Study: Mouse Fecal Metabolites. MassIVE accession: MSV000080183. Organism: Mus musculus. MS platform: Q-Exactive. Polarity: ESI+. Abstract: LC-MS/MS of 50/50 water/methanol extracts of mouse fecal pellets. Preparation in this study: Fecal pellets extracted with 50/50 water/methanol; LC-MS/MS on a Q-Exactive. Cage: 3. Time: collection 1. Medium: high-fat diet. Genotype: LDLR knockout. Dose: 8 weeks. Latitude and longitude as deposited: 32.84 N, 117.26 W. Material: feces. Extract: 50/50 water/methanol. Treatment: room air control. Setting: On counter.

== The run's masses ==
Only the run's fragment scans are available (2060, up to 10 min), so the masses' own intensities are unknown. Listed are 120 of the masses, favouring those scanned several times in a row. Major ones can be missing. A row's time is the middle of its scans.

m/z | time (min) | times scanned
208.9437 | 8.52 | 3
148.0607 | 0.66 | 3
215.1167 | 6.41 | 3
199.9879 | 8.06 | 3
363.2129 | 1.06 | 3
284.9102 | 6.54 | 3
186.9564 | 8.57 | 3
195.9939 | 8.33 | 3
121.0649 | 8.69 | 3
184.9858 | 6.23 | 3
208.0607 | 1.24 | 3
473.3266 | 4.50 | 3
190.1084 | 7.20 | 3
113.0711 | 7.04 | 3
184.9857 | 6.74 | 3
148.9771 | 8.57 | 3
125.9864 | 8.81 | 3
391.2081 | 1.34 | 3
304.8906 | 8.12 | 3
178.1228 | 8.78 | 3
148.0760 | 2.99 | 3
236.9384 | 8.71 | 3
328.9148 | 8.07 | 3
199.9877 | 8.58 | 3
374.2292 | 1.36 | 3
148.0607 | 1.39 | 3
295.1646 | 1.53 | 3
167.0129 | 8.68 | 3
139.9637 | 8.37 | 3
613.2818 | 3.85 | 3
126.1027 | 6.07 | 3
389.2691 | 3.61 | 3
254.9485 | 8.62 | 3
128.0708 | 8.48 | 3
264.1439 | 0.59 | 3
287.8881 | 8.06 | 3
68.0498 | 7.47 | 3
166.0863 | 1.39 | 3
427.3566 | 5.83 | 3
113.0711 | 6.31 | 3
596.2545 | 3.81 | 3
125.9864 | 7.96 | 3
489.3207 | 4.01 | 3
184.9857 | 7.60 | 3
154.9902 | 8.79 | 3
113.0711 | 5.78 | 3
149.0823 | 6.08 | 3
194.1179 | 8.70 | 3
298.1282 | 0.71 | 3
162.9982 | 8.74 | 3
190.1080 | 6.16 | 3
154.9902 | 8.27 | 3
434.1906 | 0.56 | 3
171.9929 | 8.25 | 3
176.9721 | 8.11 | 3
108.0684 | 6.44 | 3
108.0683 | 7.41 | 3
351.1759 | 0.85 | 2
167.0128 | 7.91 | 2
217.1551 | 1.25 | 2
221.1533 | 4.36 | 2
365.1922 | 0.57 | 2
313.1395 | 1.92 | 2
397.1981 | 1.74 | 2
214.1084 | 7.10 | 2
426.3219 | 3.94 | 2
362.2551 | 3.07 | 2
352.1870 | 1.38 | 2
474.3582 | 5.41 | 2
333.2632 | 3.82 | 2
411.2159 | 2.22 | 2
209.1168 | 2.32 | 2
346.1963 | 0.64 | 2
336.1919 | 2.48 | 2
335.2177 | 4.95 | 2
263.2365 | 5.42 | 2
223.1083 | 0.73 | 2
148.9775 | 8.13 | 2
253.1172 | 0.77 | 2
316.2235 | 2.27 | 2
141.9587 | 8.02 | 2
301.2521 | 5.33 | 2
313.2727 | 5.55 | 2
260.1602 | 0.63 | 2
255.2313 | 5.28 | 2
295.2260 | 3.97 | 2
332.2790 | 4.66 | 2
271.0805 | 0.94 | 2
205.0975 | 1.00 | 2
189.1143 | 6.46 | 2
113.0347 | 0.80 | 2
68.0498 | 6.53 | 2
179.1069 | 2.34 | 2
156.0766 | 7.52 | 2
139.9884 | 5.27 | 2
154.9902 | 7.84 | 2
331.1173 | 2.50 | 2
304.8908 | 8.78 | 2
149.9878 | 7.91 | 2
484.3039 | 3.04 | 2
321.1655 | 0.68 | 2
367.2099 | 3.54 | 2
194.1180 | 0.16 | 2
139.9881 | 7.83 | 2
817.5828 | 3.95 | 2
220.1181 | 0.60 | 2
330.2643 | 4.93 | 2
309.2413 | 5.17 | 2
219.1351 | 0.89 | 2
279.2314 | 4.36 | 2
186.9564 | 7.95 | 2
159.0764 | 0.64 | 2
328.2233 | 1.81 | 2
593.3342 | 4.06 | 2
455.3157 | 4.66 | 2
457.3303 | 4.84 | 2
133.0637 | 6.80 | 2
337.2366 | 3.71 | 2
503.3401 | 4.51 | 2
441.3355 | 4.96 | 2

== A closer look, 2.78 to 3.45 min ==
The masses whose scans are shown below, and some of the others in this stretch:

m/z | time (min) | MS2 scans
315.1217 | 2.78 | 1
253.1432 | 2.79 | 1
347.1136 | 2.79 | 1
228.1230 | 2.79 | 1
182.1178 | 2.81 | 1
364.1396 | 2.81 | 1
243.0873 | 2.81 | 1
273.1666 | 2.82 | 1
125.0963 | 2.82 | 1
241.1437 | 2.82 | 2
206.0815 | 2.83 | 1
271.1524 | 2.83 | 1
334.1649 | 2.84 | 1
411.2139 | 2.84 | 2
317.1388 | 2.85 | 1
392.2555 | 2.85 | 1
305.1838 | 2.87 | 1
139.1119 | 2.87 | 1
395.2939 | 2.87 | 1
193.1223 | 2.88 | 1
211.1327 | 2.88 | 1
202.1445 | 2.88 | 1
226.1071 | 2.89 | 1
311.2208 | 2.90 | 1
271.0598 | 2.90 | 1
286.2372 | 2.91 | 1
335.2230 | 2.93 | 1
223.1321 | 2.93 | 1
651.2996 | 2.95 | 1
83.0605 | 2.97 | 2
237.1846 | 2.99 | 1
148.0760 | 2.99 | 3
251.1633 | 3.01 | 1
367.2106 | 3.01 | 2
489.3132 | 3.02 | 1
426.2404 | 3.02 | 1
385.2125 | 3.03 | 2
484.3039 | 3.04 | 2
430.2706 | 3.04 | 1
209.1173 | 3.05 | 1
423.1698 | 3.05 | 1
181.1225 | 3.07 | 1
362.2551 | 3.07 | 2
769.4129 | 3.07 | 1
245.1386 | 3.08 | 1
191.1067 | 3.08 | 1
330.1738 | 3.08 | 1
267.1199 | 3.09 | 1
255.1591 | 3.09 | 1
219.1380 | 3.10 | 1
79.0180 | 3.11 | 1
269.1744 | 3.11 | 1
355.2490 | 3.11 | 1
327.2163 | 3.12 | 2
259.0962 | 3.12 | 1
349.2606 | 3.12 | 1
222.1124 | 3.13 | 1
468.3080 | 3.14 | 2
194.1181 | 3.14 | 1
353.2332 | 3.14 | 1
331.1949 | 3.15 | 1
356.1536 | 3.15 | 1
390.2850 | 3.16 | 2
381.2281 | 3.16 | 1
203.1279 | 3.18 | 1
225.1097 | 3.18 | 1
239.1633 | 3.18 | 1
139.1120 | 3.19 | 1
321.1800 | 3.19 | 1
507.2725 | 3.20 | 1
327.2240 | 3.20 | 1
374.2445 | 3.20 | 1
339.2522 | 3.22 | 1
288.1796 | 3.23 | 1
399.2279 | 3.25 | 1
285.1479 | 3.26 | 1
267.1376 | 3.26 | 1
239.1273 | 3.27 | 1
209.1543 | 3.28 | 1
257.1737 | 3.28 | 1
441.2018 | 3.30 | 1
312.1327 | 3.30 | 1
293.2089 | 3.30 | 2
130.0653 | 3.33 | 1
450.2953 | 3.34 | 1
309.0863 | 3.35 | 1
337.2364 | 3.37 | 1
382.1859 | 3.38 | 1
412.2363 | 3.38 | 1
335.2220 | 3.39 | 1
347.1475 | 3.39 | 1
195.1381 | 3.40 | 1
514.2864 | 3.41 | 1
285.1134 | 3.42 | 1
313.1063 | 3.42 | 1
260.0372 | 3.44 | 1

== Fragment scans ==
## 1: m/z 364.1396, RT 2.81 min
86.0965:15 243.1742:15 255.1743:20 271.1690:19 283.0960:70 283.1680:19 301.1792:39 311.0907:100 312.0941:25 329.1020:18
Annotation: Ion C18H22NO7+, likely [M+NH4]+ of C18H18O7; structure open. Confidence 0.90.
Peak assignments:
m/z 283.0960 C17H15O4+
m/z 311.0907 C18H15O5+ loss of 2 H2O + NH3
m/z 329.1020 C18H17O6+ loss of H2O + NH3

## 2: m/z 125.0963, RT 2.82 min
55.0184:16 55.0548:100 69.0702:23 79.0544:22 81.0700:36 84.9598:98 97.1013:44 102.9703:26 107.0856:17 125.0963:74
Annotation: The ion is C8H13O+. Confidence 1.00.
Peak assignments:
m/z 55.0184 C3H3O+ loss of C5H10
m/z 55.0548 C4H7+ loss of C4H6O
m/z 69.0702 C5H9+ loss of C3H4O
m/z 79.0544 C6H7+ loss of C2H6O
m/z 81.0700 C6H9+ loss of C2H4O
m/z 97.1013 C7H13+ loss of CO
m/z 107.0856 C8H11+ loss of H2O
m/z 125.0963 C8H13O+ (precursor)

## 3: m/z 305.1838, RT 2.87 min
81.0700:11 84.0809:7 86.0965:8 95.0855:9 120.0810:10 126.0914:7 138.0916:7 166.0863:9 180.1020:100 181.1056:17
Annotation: Tentative composition C17H25N2O3+. This scan alone may not settle the call. Confidence 0.75.
Peak assignments:
m/z 81.0700 C6H9+
m/z 84.0809 C5H10N+
m/z 86.0965 C5H12N+
m/z 95.0855 C7H11+
m/z 120.0810 C8H10N+
m/z 126.0914 C7H12NO+
m/z 138.0916 C8H12NO+
m/z 166.0863 C9H12NO2+
m/z 180.1020 C10H14NO2+

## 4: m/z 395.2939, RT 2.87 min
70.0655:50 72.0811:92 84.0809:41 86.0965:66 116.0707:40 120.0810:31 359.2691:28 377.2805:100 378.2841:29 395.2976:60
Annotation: Low-mass fragments fit 120.0810 C8H10N+, 116.0707 C5H10NO2+, 86.0965 C5H12N+, 84.0809 C5H10N+, 72.0811 C4H10N+, 70.0655 C4H8N+. Often a marker: 120.0810 (phenylalanine immonium), 86.0965 (leucine or isoleucine immonium), 84.0809 (lysine or pipecolate immonium); isomers are possible.

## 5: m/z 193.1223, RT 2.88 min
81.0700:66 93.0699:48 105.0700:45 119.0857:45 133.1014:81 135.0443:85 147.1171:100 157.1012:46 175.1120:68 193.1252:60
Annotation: Neutral losses: H2O to 175.1120, 2 H2O to 157.1012, CH2O2 to 147.1171, C2H4O2 to 133.1014. Low-mass fragments fit 147.1171 C11H15+, 133.1014 C10H13+, 119.0857 C9H11+, 105.0700 C8H9+, 93.0699 C7H9+, 81.0700 C6H9+.

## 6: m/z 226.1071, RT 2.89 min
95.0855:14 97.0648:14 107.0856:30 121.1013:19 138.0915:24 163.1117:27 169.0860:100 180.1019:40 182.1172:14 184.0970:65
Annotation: Ion C11H16NO4+, likely [M+H]+ of C11H15NO4; structure open. Confidence 0.78.
Peak assignments:
m/z 95.0855 C7H11+
m/z 97.0648 C6H9O+
m/z 107.0856 C8H11+
m/z 138.0915 C8H12NO+ loss of C3H4O3
m/z 169.0860 C9H13O3+ loss of C2H3NO
m/z 180.1019 C10H14NO2+ loss of CH2O2
m/z 182.1172 C10H16NO2+ loss of CO2
m/z 184.0970 C9H14NO3+ loss of C2H2O

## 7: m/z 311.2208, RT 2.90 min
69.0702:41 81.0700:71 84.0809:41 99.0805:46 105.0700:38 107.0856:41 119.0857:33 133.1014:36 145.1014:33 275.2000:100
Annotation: Neutral losses: 2 H2O to 275.2000. Low-mass fragments fit 133.1014 C10H13+, 119.0857 C9H11+, 107.0856 C8H11+, 105.0700 C8H9+, 84.0809 C5H10N+, 81.0700 C6H9+, 69.0702 C5H9+. Often a marker: 84.0809 (lysine or pipecolate immonium); isomers are possible.

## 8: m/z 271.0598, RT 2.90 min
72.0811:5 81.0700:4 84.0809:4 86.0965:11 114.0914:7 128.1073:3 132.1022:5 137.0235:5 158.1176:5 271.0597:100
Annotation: Low-mass fragments fit 86.0965 C5H12N+, 84.0809 C5H10N+, 81.0700 C6H9+, 72.0811 C4H10N+. Often a marker: 86.0965 (leucine or isoleucine immonium), 84.0809 (lysine or pipecolate immonium); isomers are possible. Formula candidates: C7H15N2O7S+ 0.16.

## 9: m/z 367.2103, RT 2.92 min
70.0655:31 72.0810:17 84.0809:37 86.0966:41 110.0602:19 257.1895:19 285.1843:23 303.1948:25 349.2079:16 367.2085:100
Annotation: Neutral losses: CH2O2 + H2O to 303.1948. Low-mass fragments fit 86.0966 C5H12N+, 84.0809 C5H10N+, 72.0810 C4H10N+, 70.0655 C4H8N+. Often a marker: 86.0966 (leucine or isoleucine immonium), 84.0809 (lysine or pipecolate immonium), 70.0655 (proline immonium); isomers are possible.

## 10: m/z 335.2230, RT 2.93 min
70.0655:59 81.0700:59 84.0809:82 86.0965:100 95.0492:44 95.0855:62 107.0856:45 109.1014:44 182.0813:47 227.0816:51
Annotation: Low-mass fragments fit 109.1014 C8H13+, 107.0856 C8H11+, 95.0855 C7H11+, 86.0965 C5H12N+, 84.0809 C5H10N+, 81.0700 C6H9+, 70.0655 C4H8N+. Often a marker: 86.0965 (leucine or isoleucine immonium), 84.0809 (lysine or pipecolate immonium), 70.0655 (proline immonium); isomers are possible.

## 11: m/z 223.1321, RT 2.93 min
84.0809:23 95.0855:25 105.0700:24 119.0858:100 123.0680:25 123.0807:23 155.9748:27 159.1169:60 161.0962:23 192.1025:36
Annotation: Neutral losses: CH2O2 + H2O to 159.1169. Low-mass fragments fit 159.1169 C12H15+, 119.0858 C9H11+, 105.0700 C8H9+, 95.0855 C7H11+, 84.0809 C5H10N+. Often a marker: 84.0809 (lysine or pipecolate immonium); isomers are possible.

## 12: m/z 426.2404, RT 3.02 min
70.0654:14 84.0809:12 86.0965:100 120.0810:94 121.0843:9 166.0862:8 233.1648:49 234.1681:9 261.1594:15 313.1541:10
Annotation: Level 3: related to the [M+H]+ ion of H-Leu-Phe-OH, CC(C)CC(N)C(=O)NC(Cc1ccccc1)C(=O)O, with +C9H9NO (+147.0684 Da). Ion C24H32N3O4+, neutral C24H31N3O4. The scaffold is a hypothesis.
Peak assignments:
m/z 70.0654 C4H8N+
m/z 84.0809 C5H10N+
m/z 86.0965 C5H12N+
m/z 120.0810 C8H10N+
m/z 166.0862 C9H12NO2+
m/z 233.1648 C14H21N2O+
m/z 313.1541 C18H21N2O3+

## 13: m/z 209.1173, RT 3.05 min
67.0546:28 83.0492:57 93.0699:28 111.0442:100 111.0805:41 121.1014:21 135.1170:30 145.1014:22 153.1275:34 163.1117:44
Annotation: The ion is C12H17O3+. Confidence 1.00.
Peak assignments:
m/z 67.0546 C5H7+
m/z 83.0492 C5H7O+
m/z 93.0699 C7H9+
m/z 111.0442 C6H7O2+ loss of C6H10O
m/z 111.0805 C7H11O+ loss of C5H6O2
m/z 135.1170 C10H15+ loss of C2H2O3
m/z 145.1014 C11H13+ loss of CH2O2 + H2O
m/z 153.1275 C10H17O+ loss of C2O2
m/z 163.1117 C11H15O+ loss of CH2O2

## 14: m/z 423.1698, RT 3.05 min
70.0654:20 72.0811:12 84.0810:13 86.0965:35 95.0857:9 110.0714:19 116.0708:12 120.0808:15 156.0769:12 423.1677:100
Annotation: Low-mass fragments fit 120.0808 C8H10N+, 116.0708 C5H10NO2+, 95.0857 C7H11+, 86.0965 C5H12N+, 84.0810 C5H10N+, 72.0811 C4H10N+, 70.0654 C4H8N+. Often a marker: 120.0808 (phenylalanine immonium), 86.0965 (leucine or isoleucine immonium), 84.0810 (lysine or pipecolate immonium); isomers are possible. Formula candidates: C19H27N4O5S+ 0.11.

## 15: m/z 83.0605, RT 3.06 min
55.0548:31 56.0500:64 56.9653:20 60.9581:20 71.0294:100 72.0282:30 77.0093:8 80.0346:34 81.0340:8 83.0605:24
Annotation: The ion is C4H7N2+. This scan alone may not settle the call. Some main peaks are unassigned, so the spectrum may be mixed.

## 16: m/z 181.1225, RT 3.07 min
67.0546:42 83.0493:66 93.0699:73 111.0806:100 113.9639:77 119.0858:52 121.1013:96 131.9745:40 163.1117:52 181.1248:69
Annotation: Neutral losses: H2O to 163.1117. Low-mass fragments fit 119.0858 C9H11+, 93.0699 C7H9+, 67.0546 C5H7+.

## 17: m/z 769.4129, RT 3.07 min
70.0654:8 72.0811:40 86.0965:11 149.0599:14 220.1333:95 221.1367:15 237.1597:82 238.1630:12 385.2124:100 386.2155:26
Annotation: Tentative composition C44H57N4O8+. Confidence 0.80.
Peak assignments:
m/z 70.0654 C4H8N+
m/z 72.0811 C4H10N+
m/z 86.0965 C5H12N+
m/z 149.0599 C9H9O2+
m/z 220.1333 C13H18NO2+
m/z 237.1597 C13H21N2O2+
m/z 385.2124 C22H29N2O4+

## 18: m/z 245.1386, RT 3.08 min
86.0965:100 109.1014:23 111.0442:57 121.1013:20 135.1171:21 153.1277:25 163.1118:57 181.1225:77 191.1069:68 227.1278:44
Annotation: Neutral losses: H2O to 227.1278, 3 H2O to 191.1069, CH2O2 + H2O to 181.1225. Low-mass fragments fit 135.1171 C10H15+, 109.1014 C8H13+, 86.0965 C5H12N+. Often a marker: 86.0965 (leucine or isoleucine immonium); isomers are possible. Formula candidates: C13H17N4O+ 0.19.

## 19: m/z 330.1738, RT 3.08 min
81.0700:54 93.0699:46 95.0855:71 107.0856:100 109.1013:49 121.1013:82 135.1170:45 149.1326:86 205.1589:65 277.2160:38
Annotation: Tentative composition C16H28NO4S+. This scan alone may not settle the call. Confidence 0.77.
Peak assignments:
m/z 81.0700 C6H9+
m/z 93.0699 C7H9+
m/z 95.0855 C7H11+
m/z 107.0856 C8H11+
m/z 109.1013 C8H13+
m/z 135.1170 C10H15+
m/z 149.1326 C11H17+
m/z 205.1589 C14H21O+

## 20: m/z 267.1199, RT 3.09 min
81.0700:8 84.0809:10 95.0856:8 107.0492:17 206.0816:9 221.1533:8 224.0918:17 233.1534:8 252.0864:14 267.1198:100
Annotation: Low-mass fragments fit 95.0856 C7H11+, 84.0809 C5H10N+, 81.0700 C6H9+. Often a marker: 84.0809 (lysine or pipecolate immonium); isomers are possible.

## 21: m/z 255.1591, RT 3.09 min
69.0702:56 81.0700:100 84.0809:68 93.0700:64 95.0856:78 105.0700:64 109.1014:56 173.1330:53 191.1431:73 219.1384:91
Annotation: Neutral losses: 2 H2O to 219.1384, CH2O2 + H2O to 191.1431, C6H10O4 to 109.1014. Low-mass fragments fit 109.1014 C8H13+, 105.0700 C8H9+, 95.0856 C7H11+, 93.0700 C7H9+, 84.0809 C5H10N+, 81.0700 C6H9+, 69.0702 C5H9+. Often a marker: 84.0809 (lysine or pipecolate immonium); isomers are possible.

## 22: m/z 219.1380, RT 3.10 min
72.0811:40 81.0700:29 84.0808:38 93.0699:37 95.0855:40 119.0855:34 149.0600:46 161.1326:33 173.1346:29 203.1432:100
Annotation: Low-mass fragments fit 161.1326 C12H17+, 119.0855 C9H11+, 95.0855 C7H11+, 93.0699 C7H9+, 84.0808 C5H10N+, 81.0700 C6H9+, 72.0811 C4H10N+. Often a marker: 84.0808 (lysine or pipecolate immonium); isomers are possible.

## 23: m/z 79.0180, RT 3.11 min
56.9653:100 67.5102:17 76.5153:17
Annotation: Tentative composition C5H3O+. May be an in-source fragment. Some main peaks are unassigned, so the spectrum may be mixed.

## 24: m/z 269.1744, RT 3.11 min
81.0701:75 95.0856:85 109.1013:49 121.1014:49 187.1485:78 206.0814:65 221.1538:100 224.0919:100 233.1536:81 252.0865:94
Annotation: Neutral losses: 2 H2O to 233.1536. Low-mass fragments fit 109.1013 C8H13+, 95.0856 C7H11+, 81.0701 C6H9+.

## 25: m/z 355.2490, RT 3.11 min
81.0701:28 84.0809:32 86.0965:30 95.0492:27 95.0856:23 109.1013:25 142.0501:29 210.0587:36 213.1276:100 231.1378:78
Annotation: Low-mass fragments fit 142.0501 C6H8NO3+, 109.1013 C8H13+, 95.0856 C7H11+, 86.0965 C5H12N+, 84.0809 C5H10N+, 81.0701 C6H9+. Often a marker: 86.0965 (leucine or isoleucine immonium), 84.0809 (lysine or pipecolate immonium); isomers are possible.

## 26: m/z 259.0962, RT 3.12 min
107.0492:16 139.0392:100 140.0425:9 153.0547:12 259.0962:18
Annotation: Level 3: related to the [M+H]+ ion of Afzelechin, Oc1ccc(C2Oc3cc(O)cc(O)c3CC2O)cc1, with -O (-15.9949 Da). So [M+H]+ of C15H14O4. The formula is firmer than the structure.
Peak assignments:
m/z 107.0492 C7H7O+
m/z 139.0392 C7H7O3+
m/z 153.0547 C8H9O3+
m/z 259.0962 C15H15O4+ (precursor)

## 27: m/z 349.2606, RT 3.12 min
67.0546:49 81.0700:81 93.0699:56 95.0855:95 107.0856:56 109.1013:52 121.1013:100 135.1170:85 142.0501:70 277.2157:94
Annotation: Low-mass fragments fit 142.0501 C6H8NO3+, 135.1170 C10H15+, 109.1013 C8H13+, 107.0856 C8H11+, 95.0855 C7H11+, 93.0699 C7H9+, 81.0700 C6H9+, 67.0546 C5H7+.

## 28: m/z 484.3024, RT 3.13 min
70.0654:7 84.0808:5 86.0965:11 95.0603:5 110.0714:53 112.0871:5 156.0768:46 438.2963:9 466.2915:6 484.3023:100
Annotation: Tentative composition C24H42N3O7+. Confidence 0.54.
Peak assignments:
m/z 70.0654 C4H8N+
m/z 84.0808 C5H10N+
m/z 86.0965 C5H12N+
m/z 95.0603 C5H7N2+
m/z 110.0714 C5H8N3+
m/z 112.0871 C5H10N3+
m/z 156.0768 C6H10N3O2+
m/z 438.2963 C23H40N3O5+ loss of CH2O2
m/z 466.2915 C24H40N3O6+ loss of H2O
m/z 484.3023 C24H42N3O7+ (precursor)

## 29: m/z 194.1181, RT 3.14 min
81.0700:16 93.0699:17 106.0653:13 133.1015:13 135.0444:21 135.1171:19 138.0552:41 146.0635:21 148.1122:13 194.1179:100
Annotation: Tentative composition C11H16NO2+. Confidence 0.79.
Peak assignments:
m/z 81.0700 C6H9+
m/z 93.0699 C7H9+
m/z 106.0653 C7H8N+ loss of C4H8O2
m/z 133.1015 C10H13+ loss of CH3NO2
m/z 135.0444 C8H7O2+ loss of C3H9N
m/z 135.1171 C10H15+ loss of CHNO2
m/z 138.0552 C7H8NO2+ loss of C4H8
m/z 148.1122 C10H14N+ loss of CH2O2
m/z 194.1179 C11H16NO2+ (precursor)

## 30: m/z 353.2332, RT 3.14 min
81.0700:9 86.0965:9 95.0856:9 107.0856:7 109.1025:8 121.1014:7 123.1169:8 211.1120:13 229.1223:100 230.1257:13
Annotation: Tentative composition C20H33O5+. This scan alone may not settle the call. Some main peaks are unassigned, so the spectrum may be mixed.

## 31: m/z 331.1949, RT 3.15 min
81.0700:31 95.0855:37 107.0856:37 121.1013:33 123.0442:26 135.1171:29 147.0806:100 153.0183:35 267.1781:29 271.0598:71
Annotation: Neutral losses: CH2O2 + H2O to 267.1781. Low-mass fragments fit 135.1171 C10H15+, 107.0856 C8H11+, 95.0855 C7H11+, 81.0700 C6H9+.

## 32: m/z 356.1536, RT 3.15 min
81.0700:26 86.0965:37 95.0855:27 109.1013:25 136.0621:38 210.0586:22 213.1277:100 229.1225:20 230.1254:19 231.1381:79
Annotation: Low-mass fragments fit 109.1013 C8H13+, 95.0855 C7H11+, 86.0965 C5H12N+, 81.0700 C6H9+. Often a marker: 86.0965 (leucine or isoleucine immonium); isomers are possible.

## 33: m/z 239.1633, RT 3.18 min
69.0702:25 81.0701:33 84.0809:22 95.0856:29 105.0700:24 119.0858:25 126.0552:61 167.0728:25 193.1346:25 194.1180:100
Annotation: Low-mass fragments fit 119.0858 C9H11+, 105.0700 C8H9+, 95.0856 C7H11+, 81.0701 C6H9+, 69.0702 C5H9+.

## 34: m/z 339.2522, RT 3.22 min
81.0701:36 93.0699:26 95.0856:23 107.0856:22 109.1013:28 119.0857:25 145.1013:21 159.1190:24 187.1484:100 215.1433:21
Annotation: Low-mass fragments fit 119.0857 C9H11+, 109.1013 C8H13+, 107.0856 C8H11+, 95.0856 C7H11+, 93.0699 C7H9+, 81.0701 C6H9+.

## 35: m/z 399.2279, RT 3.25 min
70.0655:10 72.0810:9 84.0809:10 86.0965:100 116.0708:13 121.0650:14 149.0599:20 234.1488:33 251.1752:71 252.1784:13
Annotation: Ion C23H31N2O4+, likely [M+H]+ of C23H30N2O4; structure open. Confidence 0.95.
Peak assignments:
m/z 70.0655 C4H8N+
m/z 72.0810 C4H10N+
m/z 84.0809 C5H10N+
m/z 86.0965 C5H12N+
m/z 116.0708 C5H10NO2+
m/z 121.0650 C8H9O+
m/z 149.0599 C9H9O2+
m/z 234.1488 C14H20NO2+
m/z 251.1752 C14H23N2O2+

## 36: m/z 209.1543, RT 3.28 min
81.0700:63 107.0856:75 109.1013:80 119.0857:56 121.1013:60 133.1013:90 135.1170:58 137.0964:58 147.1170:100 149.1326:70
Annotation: Formula only (level 4): ion C13H21O2+; adduct uncertain.
Peak assignments:
m/z 81.0700 C6H9+
m/z 107.0856 C8H11+
m/z 109.1013 C8H13+
m/z 119.0857 C9H11+ loss of C4H10O2
m/z 133.1013 C10H13+ loss of C3H8O2
m/z 135.1170 C10H15+ loss of C3H6O2
m/z 137.0964 C9H13O+ loss of C4H8O
m/z 147.1170 C11H15+ loss of C2H6O2
m/z 149.1326 C11H17+ loss of C2H4O2

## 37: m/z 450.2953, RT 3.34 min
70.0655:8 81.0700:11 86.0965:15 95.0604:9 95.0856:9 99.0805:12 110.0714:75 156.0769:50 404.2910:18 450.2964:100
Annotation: Tentative composition C24H40N3O5+. Confidence 0.58.
Peak assignments:
m/z 70.0655 C4H8N+
m/z 81.0700 C6H9+
m/z 86.0965 C5H12N+
m/z 95.0604 C5H7N2+
m/z 95.0856 C7H11+
m/z 99.0805 C6H11O+
m/z 110.0714 C5H8N3+
m/z 156.0769 C6H10N3O2+
m/z 404.2910 C23H38N3O3+ loss of CH2O2
m/z 450.2964 C24H40N3O5+ (precursor)

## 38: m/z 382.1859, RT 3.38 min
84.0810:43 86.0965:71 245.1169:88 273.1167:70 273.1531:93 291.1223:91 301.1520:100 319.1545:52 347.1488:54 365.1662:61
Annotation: The ion is C19H28NO7+. Confidence 0.96.
Peak assignments:
m/z 245.1169 C15H17O3+
m/z 291.1223 C16H19O5+ loss of C3H9NO2
m/z 301.1520 C14H23NO6+•
m/z 319.1545 C18H23O5+ loss of CH5NO2
m/z 347.1488 C19H23O6+ loss of H2O + NH3

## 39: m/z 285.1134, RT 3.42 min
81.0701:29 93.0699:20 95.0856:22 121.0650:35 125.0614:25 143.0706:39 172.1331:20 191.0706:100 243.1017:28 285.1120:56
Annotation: Neutral losses: C2H2O to 243.1017. Low-mass fragments fit 95.0856 C7H11+, 93.0699 C7H9+, 81.0701 C6H9+.

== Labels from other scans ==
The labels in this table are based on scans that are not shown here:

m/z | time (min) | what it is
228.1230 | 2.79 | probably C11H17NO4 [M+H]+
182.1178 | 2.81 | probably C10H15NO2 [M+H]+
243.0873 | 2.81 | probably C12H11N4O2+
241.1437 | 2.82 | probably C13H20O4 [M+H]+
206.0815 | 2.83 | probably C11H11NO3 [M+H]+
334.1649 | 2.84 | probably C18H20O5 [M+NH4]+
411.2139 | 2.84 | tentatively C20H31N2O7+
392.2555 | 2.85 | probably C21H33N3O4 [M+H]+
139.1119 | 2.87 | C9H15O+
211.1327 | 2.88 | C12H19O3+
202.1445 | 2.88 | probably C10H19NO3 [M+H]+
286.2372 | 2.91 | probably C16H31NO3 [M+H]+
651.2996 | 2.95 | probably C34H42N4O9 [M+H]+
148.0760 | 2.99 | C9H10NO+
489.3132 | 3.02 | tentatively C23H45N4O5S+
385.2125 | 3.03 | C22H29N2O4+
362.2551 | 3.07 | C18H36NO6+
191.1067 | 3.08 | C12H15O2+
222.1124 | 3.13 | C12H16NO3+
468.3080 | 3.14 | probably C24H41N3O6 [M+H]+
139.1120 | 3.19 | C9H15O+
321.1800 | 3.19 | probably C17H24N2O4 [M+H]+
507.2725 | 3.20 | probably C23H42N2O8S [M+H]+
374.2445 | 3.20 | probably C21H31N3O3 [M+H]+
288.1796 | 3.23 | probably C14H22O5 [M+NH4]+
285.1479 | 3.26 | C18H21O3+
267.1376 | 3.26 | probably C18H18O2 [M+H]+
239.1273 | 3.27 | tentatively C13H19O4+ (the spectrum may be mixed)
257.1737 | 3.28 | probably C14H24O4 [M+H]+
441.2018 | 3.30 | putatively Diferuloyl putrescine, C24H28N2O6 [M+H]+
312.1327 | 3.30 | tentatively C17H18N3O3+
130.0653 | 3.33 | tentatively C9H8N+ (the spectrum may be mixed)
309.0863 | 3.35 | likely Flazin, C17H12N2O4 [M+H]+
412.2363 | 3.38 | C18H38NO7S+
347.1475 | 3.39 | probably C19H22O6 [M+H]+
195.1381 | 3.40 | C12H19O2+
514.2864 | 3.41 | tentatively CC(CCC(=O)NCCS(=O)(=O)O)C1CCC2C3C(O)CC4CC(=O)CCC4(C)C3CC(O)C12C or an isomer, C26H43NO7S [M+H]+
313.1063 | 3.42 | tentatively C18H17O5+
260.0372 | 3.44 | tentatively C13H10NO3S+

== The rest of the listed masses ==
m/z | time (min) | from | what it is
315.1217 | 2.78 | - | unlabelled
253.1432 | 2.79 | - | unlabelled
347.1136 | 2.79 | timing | probably [M+H]+ of the molecule that gives 364.1396 (C18H18O7)
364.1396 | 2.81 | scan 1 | probably C18H18O7 [M+NH4]+
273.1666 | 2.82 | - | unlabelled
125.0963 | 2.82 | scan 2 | C8H13O+
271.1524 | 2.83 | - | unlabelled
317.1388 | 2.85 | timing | probably [M+H]+ of the molecule that gives 334.1649 (C18H20O5)
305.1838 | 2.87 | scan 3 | tentatively C17H25N2O3+
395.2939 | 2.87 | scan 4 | unlabelled
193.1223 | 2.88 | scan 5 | unlabelled
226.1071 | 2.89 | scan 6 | probably C11H15NO4 [M+H]+
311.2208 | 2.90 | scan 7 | unlabelled
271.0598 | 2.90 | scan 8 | unlabelled
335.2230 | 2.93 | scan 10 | unlabelled
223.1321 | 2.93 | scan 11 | unlabelled
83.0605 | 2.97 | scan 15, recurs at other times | probably C4H7N2+ (the spectrum may be mixed) (perhaps background, or a peak's tail)
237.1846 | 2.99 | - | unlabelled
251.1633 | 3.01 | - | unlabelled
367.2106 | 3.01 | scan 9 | unlabelled
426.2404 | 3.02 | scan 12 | probably C24H31N3O4 [M+H]+
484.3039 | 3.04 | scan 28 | tentatively C24H42N3O7+
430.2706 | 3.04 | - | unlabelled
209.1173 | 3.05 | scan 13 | C12H17O3+
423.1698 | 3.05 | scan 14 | unlabelled
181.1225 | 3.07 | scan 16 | unlabelled
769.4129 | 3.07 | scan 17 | tentatively C44H57N4O8+
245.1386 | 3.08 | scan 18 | unlabelled
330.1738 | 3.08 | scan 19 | tentatively C16H28NO4S+
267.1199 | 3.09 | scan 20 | unlabelled
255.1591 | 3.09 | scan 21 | unlabelled
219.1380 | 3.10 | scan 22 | unlabelled
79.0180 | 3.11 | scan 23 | tentatively C5H3O+ (the spectrum may be mixed)
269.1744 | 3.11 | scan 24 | unlabelled
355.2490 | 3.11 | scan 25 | unlabelled
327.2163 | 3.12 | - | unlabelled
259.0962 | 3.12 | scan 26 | probably C15H14O4 [M+H]+
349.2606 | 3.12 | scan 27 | unlabelled
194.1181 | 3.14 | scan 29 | tentatively C11H16NO2+
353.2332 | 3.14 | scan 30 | tentatively C20H33O5+ (the spectrum may be mixed)
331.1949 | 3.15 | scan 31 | unlabelled
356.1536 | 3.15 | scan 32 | unlabelled
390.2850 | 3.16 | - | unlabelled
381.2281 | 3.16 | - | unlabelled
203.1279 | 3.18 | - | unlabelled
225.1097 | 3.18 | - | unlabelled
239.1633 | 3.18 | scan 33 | unlabelled
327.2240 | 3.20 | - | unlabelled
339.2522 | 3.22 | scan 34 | unlabelled
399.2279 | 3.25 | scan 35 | probably C23H30N2O4 [M+H]+
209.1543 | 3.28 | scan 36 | C13H21O2+
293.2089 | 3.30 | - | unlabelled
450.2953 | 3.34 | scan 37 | tentatively C24H40N3O5+
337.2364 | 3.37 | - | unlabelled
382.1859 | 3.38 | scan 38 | C19H28NO7+
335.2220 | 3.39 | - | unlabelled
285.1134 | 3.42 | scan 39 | unlabelled

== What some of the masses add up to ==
- At 2.81 min, 2 masses probably come from one molecule, C18H18O7: 364.1396 [M+NH4]+ and 347.1136 [M+H]+.
- At 2.84 min, 2 masses probably come from one molecule, C18H20O5: 334.1649 [M+NH4]+ and 317.1388 [M+H]+.